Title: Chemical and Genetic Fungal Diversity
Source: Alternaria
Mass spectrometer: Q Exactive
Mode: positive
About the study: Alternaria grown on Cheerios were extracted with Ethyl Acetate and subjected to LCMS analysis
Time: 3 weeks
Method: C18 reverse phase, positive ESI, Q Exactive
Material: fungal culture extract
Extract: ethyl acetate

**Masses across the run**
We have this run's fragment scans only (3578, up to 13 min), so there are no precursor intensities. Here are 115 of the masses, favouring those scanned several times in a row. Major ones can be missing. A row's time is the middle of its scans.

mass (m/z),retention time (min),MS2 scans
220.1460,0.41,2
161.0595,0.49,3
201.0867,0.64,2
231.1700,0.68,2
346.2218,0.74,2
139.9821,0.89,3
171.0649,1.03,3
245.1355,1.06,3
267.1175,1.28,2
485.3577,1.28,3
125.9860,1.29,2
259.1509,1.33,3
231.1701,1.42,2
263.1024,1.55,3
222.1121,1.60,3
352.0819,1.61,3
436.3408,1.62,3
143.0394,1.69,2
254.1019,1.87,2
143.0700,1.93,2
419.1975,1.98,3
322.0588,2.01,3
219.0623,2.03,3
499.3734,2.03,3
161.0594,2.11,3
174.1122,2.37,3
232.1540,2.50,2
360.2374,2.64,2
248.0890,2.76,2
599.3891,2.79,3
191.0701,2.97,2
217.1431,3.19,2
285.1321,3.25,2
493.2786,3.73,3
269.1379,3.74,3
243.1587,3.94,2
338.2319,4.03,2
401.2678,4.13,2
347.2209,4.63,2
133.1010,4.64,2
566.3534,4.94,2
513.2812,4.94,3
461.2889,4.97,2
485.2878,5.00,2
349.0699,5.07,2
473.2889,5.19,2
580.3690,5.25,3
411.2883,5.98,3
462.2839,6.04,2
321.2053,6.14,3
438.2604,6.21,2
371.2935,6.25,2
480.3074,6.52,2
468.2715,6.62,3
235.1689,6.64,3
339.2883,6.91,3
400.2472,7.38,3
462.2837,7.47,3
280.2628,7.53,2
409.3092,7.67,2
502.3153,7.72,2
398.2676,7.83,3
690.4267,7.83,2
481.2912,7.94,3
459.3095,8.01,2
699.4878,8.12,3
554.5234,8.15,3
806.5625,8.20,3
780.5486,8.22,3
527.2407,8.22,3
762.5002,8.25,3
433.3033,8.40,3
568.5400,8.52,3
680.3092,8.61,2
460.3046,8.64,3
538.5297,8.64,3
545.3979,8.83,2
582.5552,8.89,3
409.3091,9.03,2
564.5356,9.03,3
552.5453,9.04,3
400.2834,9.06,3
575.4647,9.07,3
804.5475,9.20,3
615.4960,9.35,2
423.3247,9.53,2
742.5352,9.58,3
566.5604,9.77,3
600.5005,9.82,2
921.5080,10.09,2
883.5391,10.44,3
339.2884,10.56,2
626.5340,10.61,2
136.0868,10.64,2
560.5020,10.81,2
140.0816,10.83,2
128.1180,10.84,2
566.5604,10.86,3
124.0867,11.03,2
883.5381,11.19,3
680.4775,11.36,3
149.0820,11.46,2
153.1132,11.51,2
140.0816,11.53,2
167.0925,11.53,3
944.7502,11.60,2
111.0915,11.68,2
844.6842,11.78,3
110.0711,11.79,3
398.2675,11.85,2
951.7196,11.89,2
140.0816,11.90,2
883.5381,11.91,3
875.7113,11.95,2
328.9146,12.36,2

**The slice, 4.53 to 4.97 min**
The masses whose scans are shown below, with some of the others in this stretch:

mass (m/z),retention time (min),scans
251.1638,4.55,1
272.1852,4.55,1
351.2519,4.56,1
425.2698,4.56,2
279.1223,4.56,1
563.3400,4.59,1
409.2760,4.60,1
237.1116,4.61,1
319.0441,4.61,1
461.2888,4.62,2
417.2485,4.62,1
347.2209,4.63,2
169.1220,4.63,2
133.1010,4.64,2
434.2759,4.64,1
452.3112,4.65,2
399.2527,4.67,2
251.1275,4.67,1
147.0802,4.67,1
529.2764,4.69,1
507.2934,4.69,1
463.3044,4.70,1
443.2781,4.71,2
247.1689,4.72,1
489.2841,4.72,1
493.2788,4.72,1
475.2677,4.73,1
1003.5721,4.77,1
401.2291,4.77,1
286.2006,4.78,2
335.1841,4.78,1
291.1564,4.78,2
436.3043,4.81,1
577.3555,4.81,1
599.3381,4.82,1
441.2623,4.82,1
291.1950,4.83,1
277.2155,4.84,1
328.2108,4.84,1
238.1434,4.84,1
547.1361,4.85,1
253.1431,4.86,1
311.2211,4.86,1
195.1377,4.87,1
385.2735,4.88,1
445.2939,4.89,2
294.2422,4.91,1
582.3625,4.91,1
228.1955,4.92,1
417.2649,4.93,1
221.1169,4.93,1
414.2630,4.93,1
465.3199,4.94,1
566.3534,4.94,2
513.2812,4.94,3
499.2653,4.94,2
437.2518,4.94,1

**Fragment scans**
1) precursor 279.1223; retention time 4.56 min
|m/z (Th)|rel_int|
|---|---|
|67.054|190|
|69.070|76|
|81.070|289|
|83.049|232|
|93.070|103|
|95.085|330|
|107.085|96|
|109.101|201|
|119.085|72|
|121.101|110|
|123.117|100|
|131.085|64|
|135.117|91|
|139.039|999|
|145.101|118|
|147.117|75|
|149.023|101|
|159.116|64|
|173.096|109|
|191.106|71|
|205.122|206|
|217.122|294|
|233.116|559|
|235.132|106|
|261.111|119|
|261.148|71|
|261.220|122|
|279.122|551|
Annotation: Ion formula C15H19O5+; adduct and structure open.
Annotated peaks: 67.054: C5H7+ | 69.070: C5H9+ | 81.070: C6H9+ (C9H10O5 lost) | 83.049: C5H7O+ (C10H12O4 lost) | 93.070: C7H9+ (C8H10O5 lost) | 95.085: C7H11+ (C8H8O5 lost) | 107.085: C8H11+ (C7H8O5 lost) | 109.101: C8H13+ (C7H6O5 lost) | 119.085: C9H11+ (C6H8O5 lost) | 123.117: C9H15+ (C6H4O5 lost) | 131.085: C10H11+ (C5H8O5 lost) | 135.117: C10H15+ (C5H4O5 lost) | 139.039: C7H7O3+ (C8H12O2 lost) | 145.101: C11H13+ (C4H6O5 lost) | 147.117: C11H15+ (C4H4O5 lost) | 149.023: C8H5O3+ (C7H14O2 lost) | 159.116: C12H15+ (C3H4O5 lost) | 173.096: C12H13O+ (C3H6O4 lost) | 191.106: C12H15O2+ (C3H4O3 lost) | 205.122: C13H17O2+ (C2H2O3 lost) | 217.122: C14H17O2+ (CH2O3 lost) | 233.116: C14H17O3+ (CH2O2 lost) | 235.132: C14H19O3+ (CO2 lost) | 261.111: C15H17O4+ (H2O lost) | 279.122: C15H19O5+ (precursor)

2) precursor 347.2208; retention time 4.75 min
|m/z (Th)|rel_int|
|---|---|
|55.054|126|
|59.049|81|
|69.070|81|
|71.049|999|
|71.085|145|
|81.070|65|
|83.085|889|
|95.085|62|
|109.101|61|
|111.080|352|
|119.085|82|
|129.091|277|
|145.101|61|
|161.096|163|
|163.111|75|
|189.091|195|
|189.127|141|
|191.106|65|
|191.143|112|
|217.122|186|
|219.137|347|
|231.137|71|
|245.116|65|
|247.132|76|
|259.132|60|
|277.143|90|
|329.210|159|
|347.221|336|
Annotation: Ion formula C21H31O4+; adduct and structure open.
Annotated peaks: 55.054: C4H7+ | 59.049: C3H7O+ | 69.070: C5H9+ | 71.049: C4H7O+ | 71.085: C5H11+ | 81.070: C6H9+ | 83.085: C6H11+ | 95.085: C7H11+ | 109.101: C8H13+ | 111.080: C7H11O+ | 119.085: C9H11+ | 129.091: C7H13O2+ | 145.101: C11H13+ | 161.096: C11H13O+ (C10H18O3 lost) | 163.111: C11H15O+ (C10H16O3 lost) | 189.091: C12H13O2+ (C9H18O2 lost) | 189.127: C13H17O+ (C8H14O3 lost) | 191.106: C12H15O2+ (C9H16O2 lost) | 191.143: C13H19O+ (C8H12O3 lost) | 217.122: C14H17O2+ (C7H14O2 lost) | 219.137: C14H19O2+ (C7H12O2 lost) | 231.137: C15H19O2+ (C6H12O2 lost) | 245.116: C15H17O3+ (C6H14O lost) | 247.132: C15H19O3+ (C6H12O lost) | 259.132: C16H19O3+ (C5H12O lost) | 277.143: C16H21O4+ (C5H10 lost) | 329.210: C21H29O3+ (H2O lost) | 347.221: C21H31O4+ (precursor)

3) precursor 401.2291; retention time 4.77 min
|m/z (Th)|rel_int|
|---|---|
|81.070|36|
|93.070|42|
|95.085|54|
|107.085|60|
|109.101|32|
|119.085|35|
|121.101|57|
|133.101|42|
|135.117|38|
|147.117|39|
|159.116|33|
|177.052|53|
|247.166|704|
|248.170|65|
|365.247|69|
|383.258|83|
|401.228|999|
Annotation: C22H34NaO5+; most likely C22H34O5 as [M+Na]+. No structure assigned.
Annotated peaks: 81.070: C6H9+ | 93.070: C7H9+ | 95.085: C7H11+ | 107.085: C8H11+ | 109.101: C8H13+ | 119.085: C9H11+ | 133.101: C10H13+ | 135.117: C10H15+ | 147.117: C11H15+ | 159.116: C12H15+ | 177.052: C8H10NaO3+ | 247.166: C14H24NaO2+ (C8H10O3 lost) | 401.228: C22H34NaO5+ (precursor)

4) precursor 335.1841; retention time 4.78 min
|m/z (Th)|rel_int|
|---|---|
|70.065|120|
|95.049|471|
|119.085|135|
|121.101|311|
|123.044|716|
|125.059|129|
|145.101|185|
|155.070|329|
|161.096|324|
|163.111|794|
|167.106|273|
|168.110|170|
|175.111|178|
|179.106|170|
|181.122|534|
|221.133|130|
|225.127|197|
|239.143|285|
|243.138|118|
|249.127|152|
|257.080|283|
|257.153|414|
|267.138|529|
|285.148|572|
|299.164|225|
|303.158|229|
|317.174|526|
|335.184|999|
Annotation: Formula only (level 4): ion C19H27O5+; adduct uncertain.
Annotated peaks: 95.049: C6H7O+ | 119.085: C9H11+ | 123.044: C7H7O2+ | 125.059: C7H9O2+ | 145.101: C11H13+ (C8H14O5 lost) | 155.070: C8H11O3+ (C11H16O2 lost) | 161.096: C11H13O+ (C8H14O4 lost) | 163.111: C11H15O+ (C8H12O4 lost) | 167.106: C10H15O2+ (C9H12O3 lost) | 175.111: C12H15O+ (C7H12O4 lost) | 179.106: C11H15O2+ (C8H12O3 lost) | 181.122: C11H17O2+ (C8H10O3 lost) | 221.133: C17H17+ | 225.127: C16H17O+ | 239.143: C17H19O+ | 243.138: C16H19O2+ (C3H8O3 lost) | 249.127: C18H17O+ | 257.153: C17H21O2+ (C2H6O3 lost) | 267.138: C18H19O2+ | 285.148: C18H21O3+ | 299.164: C19H23O3+ (2 H2O lost) | 303.158: C18H23O4+ (CH4O lost) | 317.174: C19H25O4+ (H2O lost) | 335.184: C19H27O5+ (precursor)

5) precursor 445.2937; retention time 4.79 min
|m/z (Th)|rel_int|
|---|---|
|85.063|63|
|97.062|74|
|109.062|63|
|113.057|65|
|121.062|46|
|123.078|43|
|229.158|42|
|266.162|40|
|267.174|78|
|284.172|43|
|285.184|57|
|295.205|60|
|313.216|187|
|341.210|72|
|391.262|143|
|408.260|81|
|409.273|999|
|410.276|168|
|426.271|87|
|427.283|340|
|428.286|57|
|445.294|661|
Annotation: C27H41O5+; most likely C27H40O5 as [M+H]+. No structure assigned.
Annotated peaks: 229.158: C16H21O+ | 267.174: C19H23O+ (C8H18O4 lost) | 285.184: C19H25O2+ (C8H16O3 lost) | 295.205: C21H27O+ (C6H14O4 lost) | 313.216: C21H29O2+ (C6H12O3 lost) | 341.210: C22H29O3+ (C5H12O2 lost) | 391.262: C27H35O2+ (3 H2O lost) | 409.273: C27H37O3+ (2 H2O lost) | 427.283: C27H39O4+ (H2O lost) | 445.294: C27H41O5+ (precursor)

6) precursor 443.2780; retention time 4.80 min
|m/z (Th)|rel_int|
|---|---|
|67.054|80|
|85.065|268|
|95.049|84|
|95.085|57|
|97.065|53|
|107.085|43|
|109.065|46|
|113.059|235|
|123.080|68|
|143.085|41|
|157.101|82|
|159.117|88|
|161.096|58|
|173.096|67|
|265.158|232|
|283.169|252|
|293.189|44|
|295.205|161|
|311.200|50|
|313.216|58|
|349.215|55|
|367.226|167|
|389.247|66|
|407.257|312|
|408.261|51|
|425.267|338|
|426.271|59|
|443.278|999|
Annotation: Ion formula C27H39O5+; adduct and structure open.
Annotated peaks: 67.054: C5H7+ | 85.065: C5H9O+ | 95.049: C6H7O+ | 95.085: C7H11+ | 97.065: C6H9O+ | 107.085: C8H11+ | 109.065: C7H9O+ | 113.059: C6H9O2+ | 123.080: C8H11O+ | 143.085: C11H11+ | 157.101: C12H13+ | 159.117: C12H15+ | 161.096: C11H13O+ | 173.096: C12H13O+ | 265.158: C19H21O+ (C8H18O4 lost) | 283.169: C19H23O2+ (C8H16O3 lost) | 293.189: C21H25O+ (C6H14O4 lost) | 295.205: C21H27O+ (C6H12O4 lost) | 311.200: C21H27O2+ (C6H12O3 lost) | 313.216: C21H29O2+ (C6H10O3 lost) | 349.215: C24H29O2+ | 367.226: C24H31O3+ (C3H8O2 lost) | 389.247: C27H33O2+ (3 H2O lost) | 407.257: C27H35O3+ (2 H2O lost) | 425.267: C27H37O4+ (H2O lost) | 443.278: C27H39O5+ (precursor)

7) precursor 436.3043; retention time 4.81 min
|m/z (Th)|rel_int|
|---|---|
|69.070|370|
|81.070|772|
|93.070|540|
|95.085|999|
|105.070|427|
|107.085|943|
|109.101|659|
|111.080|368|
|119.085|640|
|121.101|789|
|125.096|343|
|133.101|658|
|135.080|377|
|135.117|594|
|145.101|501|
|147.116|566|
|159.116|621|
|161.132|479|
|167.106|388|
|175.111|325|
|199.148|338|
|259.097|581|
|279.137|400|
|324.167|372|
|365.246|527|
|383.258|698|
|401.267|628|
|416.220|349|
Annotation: C25H42NO5+; most likely C25H38O5 as [M+NH4]+. No structure assigned. Class: Prenol lipids.
Annotated peaks: 69.070: C5H9+ | 81.070: C6H9+ | 93.070: C7H9+ | 95.085: C7H11+ | 105.070: C8H9+ | 107.085: C8H11+ | 109.101: C8H13+ | 111.080: C7H11O+ | 119.085: C9H11+ | 125.096: C8H13O+ | 133.101: C10H13+ | 135.080: C9H11O+ | 135.117: C10H15+ | 145.101: C11H13+ | 147.116: C11H15+ | 159.116: C12H15+ | 161.132: C12H17+ | 167.106: C10H15O2+ | 175.111: C12H15O+ | 199.148: C15H19+ | 365.246: C25H33O2+ | 383.258: C25H35O3+ (2 H2O + NH3 lost) | 401.267: C25H37O4+ (H2O + NH3 lost)

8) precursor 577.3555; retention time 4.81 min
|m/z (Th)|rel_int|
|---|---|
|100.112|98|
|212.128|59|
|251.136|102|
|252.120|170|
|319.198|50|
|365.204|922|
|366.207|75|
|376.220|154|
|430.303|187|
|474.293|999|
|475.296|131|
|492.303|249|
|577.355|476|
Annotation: C28H50N4NaO7+; most likely C28H50N4O7 as [M+Na]+. No structure assigned.
Annotated peaks: 100.112: C6H14N+ | 212.128: C11H18NO3+ | 251.136: C11H20N2NaO3+ | 252.120: C11H19NNaO4+ | 376.220: C18H31N3NaO4+ | 430.303: C23H41N3NaO3+ (C5H9NO4 lost) | 474.293: C24H41N3NaO5+ (C4H9NO2 lost) | 492.303: C24H43N3NaO6+ (C4H7NO lost) | 577.355: C28H50N4NaO7+ (precursor)

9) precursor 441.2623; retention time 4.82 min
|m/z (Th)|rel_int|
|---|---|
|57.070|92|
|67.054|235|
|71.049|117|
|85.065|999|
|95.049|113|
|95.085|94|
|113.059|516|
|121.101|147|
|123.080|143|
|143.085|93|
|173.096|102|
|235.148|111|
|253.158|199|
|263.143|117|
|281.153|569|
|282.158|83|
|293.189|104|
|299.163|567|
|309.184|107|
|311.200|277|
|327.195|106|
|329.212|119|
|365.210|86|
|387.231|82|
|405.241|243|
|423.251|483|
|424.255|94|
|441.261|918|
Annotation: Ion formula C27H37O5+; adduct and structure open.
Annotated peaks: 57.070: C4H9+ | 67.054: C5H7+ | 71.049: C4H7O+ | 85.065: C5H9O+ | 95.049: C6H7O+ | 95.085: C7H11+ | 113.059: C6H9O2+ | 123.080: C8H11O+ | 143.085: C11H11+ | 173.096: C12H13O+ | 235.148: C18H19+ | 253.158: C18H21O+ (C9H16O4 lost) | 263.143: C19H19O+ (C8H18O4 lost) | 281.153: C19H21O2+ (C8H16O3 lost) | 293.189: C21H25O+ (C6H12O4 lost) | 299.163: C19H23O3+ (C8H14O2 lost) | 309.184: C21H25O2+ (C6H12O3 lost) | 311.200: C21H27O2+ (C6H10O3 lost) | 327.195: C21H27O3+ (C6H10O2 lost) | 329.212: C21H29O3+ (C6H8O2 lost) | 365.210: C24H29O3+ (C3H8O2 lost) | 387.231: C27H31O2+ (3 H2O lost) | 405.241: C27H33O3+ (2 H2O lost) | 423.251: C27H35O4+ (H2O lost) | 441.261: C27H37O5+ (precursor)

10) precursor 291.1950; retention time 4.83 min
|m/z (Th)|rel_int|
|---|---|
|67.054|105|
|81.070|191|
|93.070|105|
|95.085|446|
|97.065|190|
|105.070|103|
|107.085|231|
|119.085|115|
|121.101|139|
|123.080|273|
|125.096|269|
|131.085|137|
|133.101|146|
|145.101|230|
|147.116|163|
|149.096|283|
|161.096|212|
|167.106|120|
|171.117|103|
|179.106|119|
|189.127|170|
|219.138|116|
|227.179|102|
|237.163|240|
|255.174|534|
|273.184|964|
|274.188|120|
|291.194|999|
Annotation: Ion formula C18H27O3+; adduct and structure open.
Candidates for C18H26O3 [M+H]+, with the chance of each: Ecklonialactone A, CCC1OC(=O)CCCCC=CCC=CC2C1CC1OC12 0.15 | cymatherelactone, CCC1OC(=O)CCCCC=CC2C(CC3OC32)C2CC12 0.03 | not listed 0.82
Annotated peaks: 67.054: C5H7+ | 81.070: C6H9+ | 93.070: C7H9+ (C11H18O3 lost) | 95.085: C7H11+ (C11H16O3 lost) | 97.065: C6H9O+ (C12H18O2 lost) | 105.070: C8H9+ (C10H18O3 lost) | 107.085: C8H11+ (C10H16O3 lost) | 119.085: C9H11+ (C9H16O3 lost) | 123.080: C8H11O+ (C10H16O2 lost) | 125.096: C8H13O+ (C10H14O2 lost) | 131.085: C10H11+ (C8H16O3 lost) | 133.101: C10H13+ (C8H14O3 lost) | 145.101: C11H13+ (C7H14O3 lost) | 147.116: C11H15+ (C7H12O3 lost) | 149.096: C10H13O+ (C8H14O2 lost) | 161.096: C11H13O+ (C7H14O2 lost) | 167.106: C10H15O2+ (C8H12O lost) | 171.117: C13H15+ (C5H12O3 lost) | 179.106: C11H15O2+ (C7H12O lost) | 189.127: C13H17O+ (C5H10O2 lost) | 219.138: C14H19O2+ (C4H8O lost) | 227.179: C17H23+ (CH2O2 + H2O lost) | 237.163: C18H21+ (3 H2O lost) | 255.174: C18H23O+ (2 H2O lost) | 273.184: C18H25O2+ (H2O lost) | 291.194: C18H27O3+ (precursor)

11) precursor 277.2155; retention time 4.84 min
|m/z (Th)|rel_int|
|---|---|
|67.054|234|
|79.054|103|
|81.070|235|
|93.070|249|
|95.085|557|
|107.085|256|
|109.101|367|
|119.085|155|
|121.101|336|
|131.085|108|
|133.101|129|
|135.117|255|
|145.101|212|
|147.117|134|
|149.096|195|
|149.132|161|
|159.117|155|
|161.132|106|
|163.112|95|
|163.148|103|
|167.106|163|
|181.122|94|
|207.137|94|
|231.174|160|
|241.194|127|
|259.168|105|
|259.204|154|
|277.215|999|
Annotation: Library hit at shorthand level: FA 18:3;O | C18H30O3 | [M+H-H2O]+. Compound class: fatty acid.
Annotated peaks: 79.054: C6H7+ (C12H22O2 lost) | 81.070: C6H9+ (C12H20O2 lost) | 93.070: C7H9+ (C11H20O2 lost) | 95.085: C7H11+ (C11H18O2 lost) | 107.085: C8H11+ (C10H18O2 lost) | 109.101: C8H13+ (C10H16O2 lost) | 119.085: C9H11+ (C9H18O2 lost) | 131.085: C10H11+ (C8H18O2 lost) | 133.101: C10H13+ (C8H16O2 lost) | 135.117: C10H15+ (C8H14O2 lost) | 145.101: C11H13+ (C7H16O2 lost) | 147.117: C11H15+ (C7H14O2 lost) | 149.096: C10H13O+ (C8H16O lost) | 149.132: C11H17+ (C7H12O2 lost) | 159.117: C12H15+ (C6H14O2 lost) | 161.132: C12H17+ (C6H12O2 lost) | 163.112: C11H15O+ (C7H14O lost) | 163.148: C12H19+ (C6H10O2 lost) | 167.106: C10H15O2+ (C8H14 lost) | 181.122: C11H17O2+ (C7H12 lost) | 207.137: C13H19O2+ (C5H10 lost) | 231.174: C16H23O+ (C2H6O lost) | 241.194: C18H25+ (2 H2O lost) | 259.204: C18H27O+ (H2O lost) | 277.215: C18H29O2+ (precursor)

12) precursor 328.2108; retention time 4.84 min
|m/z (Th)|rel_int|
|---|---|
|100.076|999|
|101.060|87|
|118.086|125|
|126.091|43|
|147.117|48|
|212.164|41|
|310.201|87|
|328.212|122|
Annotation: Ion formula C17H30NO5+; adduct and structure open.
Annotated peaks: 100.076: C5H10NO+ | 101.060: C5H9O2+ | 118.086: C5H12NO2+ | 126.091: C7H12NO+ | 147.117: C11H15+ (C6H15NO5 lost) | 212.164: C12H22NO2+ (C5H8O3 lost) | 310.201: C17H28NO4+ (H2O lost) | 328.212: C17H30NO5+ (precursor)

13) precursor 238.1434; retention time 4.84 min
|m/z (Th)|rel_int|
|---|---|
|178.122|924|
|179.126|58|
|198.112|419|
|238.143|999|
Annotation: Ion formula C13H20NO3+; adduct and structure open.
Annotated peaks: 178.122: C11H16NO+ (C2H4O2 lost) | 198.112: C10H16NO3+ (C3H4 lost) | 238.143: C13H20NO3+ (precursor)

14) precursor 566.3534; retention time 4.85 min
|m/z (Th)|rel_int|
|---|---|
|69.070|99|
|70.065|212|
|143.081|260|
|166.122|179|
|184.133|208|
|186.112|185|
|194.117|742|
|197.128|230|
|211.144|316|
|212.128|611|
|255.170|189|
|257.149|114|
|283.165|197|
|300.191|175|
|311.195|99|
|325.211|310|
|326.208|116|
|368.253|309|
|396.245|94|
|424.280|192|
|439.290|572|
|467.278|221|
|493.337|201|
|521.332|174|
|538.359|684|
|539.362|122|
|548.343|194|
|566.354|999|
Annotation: C28H48N5O7+; most likely C28H47N5O7 as [M+H]+. No structure assigned. Class: Peptidomimetics.
Candidates for C28H47N5O7 [M+H]+, with the chance of each: CCC(C)C1NC(=O)C2CCCN2C(=O)C(CC(C)C)OC(=O)CCNC(=O)C(C)NC(=O)C(C(C)C)NC1=O 0.43 | CCC(C)C1NC(=O)C2CCCN2C(=O)C(C(C)CC)OC(=O)CCNC(=O)C(C)NC(=O)C(C(C)C)NC1=O 0.05 | not listed 0.52
Annotated peaks: 69.070: C5H9+ | 70.065: C4H8N+ | 143.081: C6H11N2O2+ | 166.122: C10H16NO+ | 184.133: C10H18NO2+ | 186.112: C9H16NO3+ | 194.117: C11H16NO2+ | 197.128: C10H17N2O2+ | 211.144: C11H19N2O2+ | 212.128: C11H18NO3+ | 255.170: C13H23N2O3+ | 257.149: C12H21N2O4+ | 283.165: C14H23N2O4+ | 300.191: C14H26N3O4+ | 311.195: C16H27N2O4+ | 325.211: C17H29N2O4+ | 368.253: C19H34N3O4+ (C9H14N2O3 lost) | 396.245: C15H34N5O7+ (C13H14 lost) | 424.280: C22H38N3O5+ (C6H10N2O2 lost) | 439.290: C22H39N4O5+ (C6H9NO2 lost) | 467.278: C27H37N3O4+• | 493.337: C26H45N4O5+ (C2H3NO2 lost) | 521.332: C27H45N4O6+ (CH3NO lost) | 538.359: C27H48N5O6+ (CO lost) | 548.343: C28H46N5O6+ (H2O lost) | 566.354: C28H48N5O7+ (precursor)

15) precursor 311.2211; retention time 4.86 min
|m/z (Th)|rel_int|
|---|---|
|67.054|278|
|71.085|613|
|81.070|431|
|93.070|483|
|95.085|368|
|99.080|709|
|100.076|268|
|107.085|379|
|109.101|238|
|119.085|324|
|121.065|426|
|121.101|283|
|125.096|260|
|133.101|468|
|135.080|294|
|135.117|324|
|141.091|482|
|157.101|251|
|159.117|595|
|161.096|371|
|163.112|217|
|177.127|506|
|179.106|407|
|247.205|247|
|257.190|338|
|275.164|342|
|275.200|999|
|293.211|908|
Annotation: Ion formula C18H31O4+; adduct and structure open.
Annotated peaks: 67.054: C5H7+ | 71.085: C5H11+ | 81.070: C6H9+ | 93.070: C7H9+ | 95.085: C7H11+ | 99.080: C6H11O+ | 107.085: C8H11+ | 109.101: C8H13+ | 119.085: C9H11+ (C9H20O4 lost) | 121.065: C8H9O+ (C10H22O3 lost) | 125.096: C8H13O+ (C10H18O3 lost) | 133.101: C10H13+ (C8H18O4 lost) | 135.080: C9H11O+ (C9H20O3 lost) | 135.117: C10H15+ (C8H16O4 lost) | 141.091: C8H13O2+ (C10H18O2 lost) | 157.101: C12H13+ | 159.117: C12H15+ | 161.096: C11H13O+ | 163.112: C11H15O+ (C7H16O3 lost) | 177.127: C12H17O+ (C6H14O3 lost) | 179.106: C11H15O2+ (C7H16O2 lost) | 247.205: C17H27O+ (CH2O2 + H2O lost) | 257.190: C18H25O+ (3 H2O lost) | 275.200: C18H27O2+ (2 H2O lost) | 293.211: C18H29O3+ (H2O lost)

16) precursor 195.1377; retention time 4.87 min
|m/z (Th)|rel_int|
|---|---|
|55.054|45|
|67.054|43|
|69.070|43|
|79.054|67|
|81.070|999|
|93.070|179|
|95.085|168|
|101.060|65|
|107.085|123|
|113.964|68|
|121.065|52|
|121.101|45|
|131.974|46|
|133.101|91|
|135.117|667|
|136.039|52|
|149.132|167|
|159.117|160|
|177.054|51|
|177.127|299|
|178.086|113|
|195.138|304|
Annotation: Ion formula C12H19O2+; adduct and structure open. Class: Lactones.
Annotated peaks: 55.054: C4H7+ (C8H12O2 lost) | 67.054: C5H7+ (C7H12O2 lost) | 69.070: C5H9+ (C7H10O2 lost) | 79.054: C6H7+ (C6H12O2 lost) | 81.070: C6H9+ (C6H10O2 lost) | 93.070: C7H9+ (C5H10O2 lost) | 95.085: C7H11+ (C5H8O2 lost) | 101.060: C5H9O2+ (C7H10 lost) | 107.085: C8H11+ (C4H8O2 lost) | 121.065: C8H9O+ (C4H10O lost) | 133.101: C10H13+ (C2H6O2 lost) | 135.117: C10H15+ (C2H4O2 lost) | 149.132: C11H17+ (CH2O2 lost) | 159.117: C12H15+ (2 H2O lost) | 177.127: C12H17O+ (H2O lost) | 195.138: C12H19O2+ (precursor)

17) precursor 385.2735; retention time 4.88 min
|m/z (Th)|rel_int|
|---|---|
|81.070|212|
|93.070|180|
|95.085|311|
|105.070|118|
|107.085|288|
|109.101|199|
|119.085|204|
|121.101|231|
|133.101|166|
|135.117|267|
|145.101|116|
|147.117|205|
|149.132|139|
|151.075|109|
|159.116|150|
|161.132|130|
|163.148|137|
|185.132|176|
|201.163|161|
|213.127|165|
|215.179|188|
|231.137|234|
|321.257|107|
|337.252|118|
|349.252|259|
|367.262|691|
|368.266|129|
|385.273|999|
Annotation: Ion formula C25H37O3+; adduct and structure open.
Annotated peaks: 81.070: C6H9+ | 93.070: C7H9+ | 95.085: C7H11+ | 105.070: C8H9+ | 107.085: C8H11+ | 109.101: C8H13+ | 119.085: C9H11+ | 133.101: C10H13+ | 135.117: C10H15+ | 145.101: C11H13+ | 147.117: C11H15+ | 149.132: C11H17+ | 151.075: C9H11O2+ | 159.116: C12H15+ | 161.132: C12H17+ | 163.148: C12H19+ | 185.132: C14H17+ | 201.163: C15H21+ (C10H16O3 lost) | 213.127: C15H17O+ (C10H20O2 lost) | 215.179: C16H23+ (C9H14O3 lost) | 231.137: C15H19O2+ (C10H18O lost) | 321.257: C24H33+ (CH2O2 + H2O lost) | 337.252: C24H33O+ (CH4O2 lost) | 349.252: C25H33O+ (2 H2O lost) | 367.262: C25H35O2+ (H2O lost) | 385.273: C25H37O3+ (precursor)

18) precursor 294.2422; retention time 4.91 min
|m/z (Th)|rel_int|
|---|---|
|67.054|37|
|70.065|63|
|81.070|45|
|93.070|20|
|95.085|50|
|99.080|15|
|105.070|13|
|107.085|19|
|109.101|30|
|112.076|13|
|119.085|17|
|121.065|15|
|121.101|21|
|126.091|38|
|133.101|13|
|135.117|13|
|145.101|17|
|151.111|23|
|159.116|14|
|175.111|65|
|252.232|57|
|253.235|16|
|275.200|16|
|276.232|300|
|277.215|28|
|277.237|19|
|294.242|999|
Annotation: Ion formula C18H32NO2+; adduct and structure open.
Annotated peaks: 67.054: C5H7+ | 70.065: C4H8N+ | 81.070: C6H9+ | 93.070: C7H9+ | 95.085: C7H11+ (C11H21NO2 lost) | 99.080: C6H11O+ (C12H21NO lost) | 105.070: C8H9+ (C10H23NO2 lost) | 107.085: C8H11+ (C10H21NO2 lost) | 109.101: C8H13+ (C10H19NO2 lost) | 112.076: C6H10NO+ (C12H22O lost) | 119.085: C9H11+ (C9H21NO2 lost) | 121.065: C8H9O+ (C10H23NO lost) | 126.091: C7H12NO+ (C11H20O lost) | 133.101: C10H13+ (C8H19NO2 lost) | 135.117: C10H15+ (C8H17NO2 lost) | 145.101: C11H13+ | 151.111: C10H15O+ (C8H17NO lost) | 159.116: C12H15+ | 252.232: C16H30NO+ (C2H2O lost) | 276.232: C18H30NO+ (H2O lost) | 277.215: C18H29O2+ (NH3 lost) | 294.242: C18H32NO2+ (precursor)

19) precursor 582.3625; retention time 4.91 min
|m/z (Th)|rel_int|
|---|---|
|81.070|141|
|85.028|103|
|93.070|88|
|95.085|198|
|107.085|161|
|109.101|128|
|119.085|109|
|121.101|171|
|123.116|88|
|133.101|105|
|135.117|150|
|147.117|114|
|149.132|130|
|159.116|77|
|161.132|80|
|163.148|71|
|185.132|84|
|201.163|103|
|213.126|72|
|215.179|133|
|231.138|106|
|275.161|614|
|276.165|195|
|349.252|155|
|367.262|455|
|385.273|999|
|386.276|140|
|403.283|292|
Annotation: C31H52NO9+; most likely C31H48O9 as [M+NH4]+. No structure assigned.
Annotated peaks: 81.070: C6H9+ | 85.028: C4H5O2+ | 93.070: C7H9+ | 95.085: C7H11+ | 107.085: C8H11+ | 109.101: C8H13+ | 119.085: C9H11+ | 123.116: C9H15+ | 133.101: C10H13+ | 135.117: C10H15+ | 147.117: C11H15+ | 149.132: C11H17+ | 159.116: C12H15+ | 161.132: C12H17+ | 163.148: C12H19+ | 185.132: C14H17+ | 201.163: C15H21+ | 213.126: C15H17O+ | 215.179: C16H23+ | 231.138: C15H19O2+ | 385.273: C25H37O3+ (C6H15NO6 lost) | 403.283: C25H39O4+ (C6H13NO5 lost)

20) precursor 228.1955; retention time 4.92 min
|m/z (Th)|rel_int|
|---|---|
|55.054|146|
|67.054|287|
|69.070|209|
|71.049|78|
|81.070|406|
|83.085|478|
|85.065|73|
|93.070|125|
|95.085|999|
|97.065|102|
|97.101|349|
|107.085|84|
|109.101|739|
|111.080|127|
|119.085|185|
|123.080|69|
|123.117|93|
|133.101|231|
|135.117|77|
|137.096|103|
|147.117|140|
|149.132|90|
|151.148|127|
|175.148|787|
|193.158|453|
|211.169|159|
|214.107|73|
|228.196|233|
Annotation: Ion formula C13H26NO2+; adduct and structure open. Class: Fatty Acyls.
Annotated peaks: 55.054: C4H7+ (C9H19NO2 lost) | 67.054: C5H7+ (C8H19NO2 lost) | 69.070: C5H9+ (C8H17NO2 lost) | 71.049: C4H7O+ (C9H19NO lost) | 81.070: C6H9+ (C7H17NO2 lost) | 83.085: C6H11+ (C7H15NO2 lost) | 85.065: C5H9O+ (C8H17NO lost) | 93.070: C7H9+ | 95.085: C7H11+ (C6H15NO2 lost) | 97.065: C6H9O+ (C7H17NO lost) | 97.101: C7H13+ (C6H13NO2 lost) | 107.085: C8H11+ | 109.101: C8H13+ (C5H13NO2 lost) | 111.080: C7H11O+ (C6H15NO lost) | 119.085: C9H11+ | 123.080: C8H11O+ | 123.117: C9H15+ (C4H11NO2 lost) | 133.101: C10H13+ | 135.117: C10H15+ | 147.117: C11H15+ | 149.132: C11H17+ | 151.148: C11H19+ (C2H7NO2 lost) | 175.148: C13H19+ (2 H2O + NH3 lost) | 193.158: C13H21O+ (H2O + NH3 lost) | 211.169: C13H23O2+ (NH3 lost) | 228.196: C13H26NO2+ (precursor)

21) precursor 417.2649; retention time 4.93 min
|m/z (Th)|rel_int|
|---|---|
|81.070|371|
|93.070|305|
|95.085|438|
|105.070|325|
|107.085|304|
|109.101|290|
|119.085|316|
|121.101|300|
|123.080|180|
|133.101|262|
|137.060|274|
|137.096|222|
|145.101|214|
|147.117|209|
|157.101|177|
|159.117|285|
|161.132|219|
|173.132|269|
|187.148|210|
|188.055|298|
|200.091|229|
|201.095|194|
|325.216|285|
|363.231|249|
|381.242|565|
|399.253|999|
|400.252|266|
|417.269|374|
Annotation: Ion formula C25H37O5+; adduct and structure open.
Annotated peaks: 81.070: C6H9+ | 93.070: C7H9+ | 95.085: C7H11+ | 105.070: C8H9+ | 107.085: C8H11+ | 109.101: C8H13+ | 119.085: C9H11+ | 123.080: C8H11O+ | 133.101: C10H13+ | 137.060: C8H9O2+ | 137.096: C9H13O+ | 145.101: C11H13+ | 147.117: C11H15+ | 157.101: C12H13+ | 159.117: C12H15+ | 161.132: C12H17+ | 173.132: C13H17+ | 187.148: C14H19+ | 325.216: C22H29O2+ (C3H8O3 lost) | 363.231: C25H31O2+ (3 H2O lost) | 381.242: C25H33O3+ (2 H2O lost) | 399.253: C25H35O4+ (H2O lost)

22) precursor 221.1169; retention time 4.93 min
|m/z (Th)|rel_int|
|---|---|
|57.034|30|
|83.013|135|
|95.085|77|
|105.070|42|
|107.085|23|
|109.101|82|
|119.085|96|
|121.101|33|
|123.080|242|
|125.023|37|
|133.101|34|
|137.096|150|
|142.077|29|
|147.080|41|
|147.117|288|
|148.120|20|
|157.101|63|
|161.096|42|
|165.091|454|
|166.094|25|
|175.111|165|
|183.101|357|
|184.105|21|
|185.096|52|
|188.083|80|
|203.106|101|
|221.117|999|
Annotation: Ion formula C13H17O3+; adduct and structure open.
Annotated peaks: 57.034: C3H5O+ (C10H12O2 lost) | 83.013: C4H3O2+ (C9H14O lost) | 95.085: C7H11+ (C6H6O3 lost) | 105.070: C8H9+ (C5H8O3 lost) | 107.085: C8H11+ (C5H6O3 lost) | 109.101: C8H13+ (C5H4O3 lost) | 119.085: C9H11+ (C4H6O3 lost) | 123.080: C8H11O+ (C5H6O2 lost) | 125.023: C6H5O3+ (C7H12 lost) | 133.101: C10H13+ (C3H4O3 lost) | 137.096: C9H13O+ (C4H4O2 lost) | 147.080: C10H11O+ (C3H6O2 lost) | 147.117: C11H15+ (C2H2O3 lost) | 157.101: C12H13+ (CH2O2 + H2O lost) | 161.096: C11H13O+ (C2H4O2 lost) | 165.091: C10H13O2+ (C3H4O lost) | 175.111: C12H15O+ (CH2O2 lost) | 183.101: C10H15O3+ (C3H2 lost) | 185.096: C13H13O+ (2 H2O lost) | 188.083: C12H12O2+• | 203.106: C13H15O2+ (H2O lost) | 221.117: C13H17O3+ (precursor)

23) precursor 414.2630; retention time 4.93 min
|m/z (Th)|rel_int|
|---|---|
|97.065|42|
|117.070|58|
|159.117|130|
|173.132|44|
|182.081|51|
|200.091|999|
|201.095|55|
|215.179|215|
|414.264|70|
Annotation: Ion formula C25H36NO4+; adduct and structure open.
Annotated peaks: 97.065: C6H9O+ | 117.070: C9H9+ | 159.117: C12H15+ | 173.132: C13H17+ | 182.081: C9H12NO3+ | 200.091: C9H14NO4+ | 215.179: C16H23+ (C9H13NO4 lost) | 414.264: C25H36NO4+ (precursor)

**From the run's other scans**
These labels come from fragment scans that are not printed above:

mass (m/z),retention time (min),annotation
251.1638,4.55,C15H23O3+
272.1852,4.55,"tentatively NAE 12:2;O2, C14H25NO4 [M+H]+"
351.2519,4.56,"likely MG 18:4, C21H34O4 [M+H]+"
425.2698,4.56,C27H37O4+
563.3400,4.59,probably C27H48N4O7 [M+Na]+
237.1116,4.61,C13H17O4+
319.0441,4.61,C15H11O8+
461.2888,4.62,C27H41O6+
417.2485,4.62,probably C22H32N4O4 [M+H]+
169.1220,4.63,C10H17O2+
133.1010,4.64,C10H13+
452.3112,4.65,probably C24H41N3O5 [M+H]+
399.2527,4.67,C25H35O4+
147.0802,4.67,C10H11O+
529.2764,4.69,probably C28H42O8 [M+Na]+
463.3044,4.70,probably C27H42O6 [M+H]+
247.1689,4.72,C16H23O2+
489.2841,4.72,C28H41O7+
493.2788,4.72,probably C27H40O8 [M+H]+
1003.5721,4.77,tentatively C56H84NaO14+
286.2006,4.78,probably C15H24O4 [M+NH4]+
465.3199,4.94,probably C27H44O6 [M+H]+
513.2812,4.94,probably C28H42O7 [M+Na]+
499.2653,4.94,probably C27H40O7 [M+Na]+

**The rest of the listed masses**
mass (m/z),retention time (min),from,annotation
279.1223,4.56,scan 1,C15H19O5+
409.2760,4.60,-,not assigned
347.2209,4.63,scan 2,C21H31O4+
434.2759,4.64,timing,probably [M+NH4]+ of the molecule that gives 417.2485 (C22H32N4O4)
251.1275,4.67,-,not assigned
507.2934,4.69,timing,probably [M+H]+ of the molecule that gives 529.2764 (C28H42O8)
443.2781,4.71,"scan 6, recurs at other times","C27H39O5+ (perhaps background, or a peak's tail)"
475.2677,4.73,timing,probably [M+H-H2O]+ of the molecule that gives 493.2788 (C27H40O8)
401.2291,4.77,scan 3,probably C22H34O5 [M+Na]+
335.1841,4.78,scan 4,C19H27O5+
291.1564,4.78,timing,probably [M+Na]+ of the molecule that gives 286.2006 (C15H24O4)
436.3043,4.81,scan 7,probably C25H38O5 [M+NH4]+
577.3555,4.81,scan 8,probably C28H50N4O7 [M+Na]+
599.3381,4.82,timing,probably [M+2Na-H]+ of the molecule that gives 577.3555 (C28H50N4O7)
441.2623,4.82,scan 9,C27H37O5+
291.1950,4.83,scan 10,C18H27O3+
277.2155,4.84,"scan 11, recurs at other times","putatively FA 18:3;O, C18H30O3 [M+H-H2O]+ (perhaps background, or a peak's tail)"
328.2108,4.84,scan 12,C17H30NO5+
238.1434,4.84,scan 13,C13H20NO3+
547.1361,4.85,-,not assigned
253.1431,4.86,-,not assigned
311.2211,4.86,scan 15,C18H31O4+
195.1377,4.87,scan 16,C12H19O2+
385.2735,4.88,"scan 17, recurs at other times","C25H37O3+ (perhaps background, or a peak's tail)"
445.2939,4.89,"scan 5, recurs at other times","probably C27H40O5 [M+H]+ (perhaps background, or a peak's tail)"
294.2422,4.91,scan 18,C18H32NO2+
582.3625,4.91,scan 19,probably C31H48O9 [M+NH4]+
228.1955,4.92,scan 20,C13H26NO2+
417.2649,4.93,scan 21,C25H37O5+
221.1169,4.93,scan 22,C13H17O3+
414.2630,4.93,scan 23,C25H36NO4+
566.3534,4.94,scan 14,probably C28H47N5O7 [M+H]+
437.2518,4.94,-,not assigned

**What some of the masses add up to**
- At 4.62 min, 2 masses probably come from one molecule, C22H32N4O4: 417.2485 [M+H]+ and 434.2759 [M+NH4]+.
- At 4.69 min, 2 masses probably come from one molecule, C28H42O8: 529.2764 [M+Na]+ and 507.2934 [M+H]+.
- At 4.72 min, 2 masses probably come from one molecule, C27H40O8: 493.2788 [M+H]+ and 475.2677 [M+H-H2O]+.
- At 4.78 min, 2 masses probably come from one molecule, C15H24O4: 286.2006 [M+NH4]+ and 291.1564 [M+Na]+.
- At 4.81 min, 2 masses probably come from one molecule, C28H50N4O7: 577.3555 [M+Na]+ and 599.3381 [M+2Na-H]+.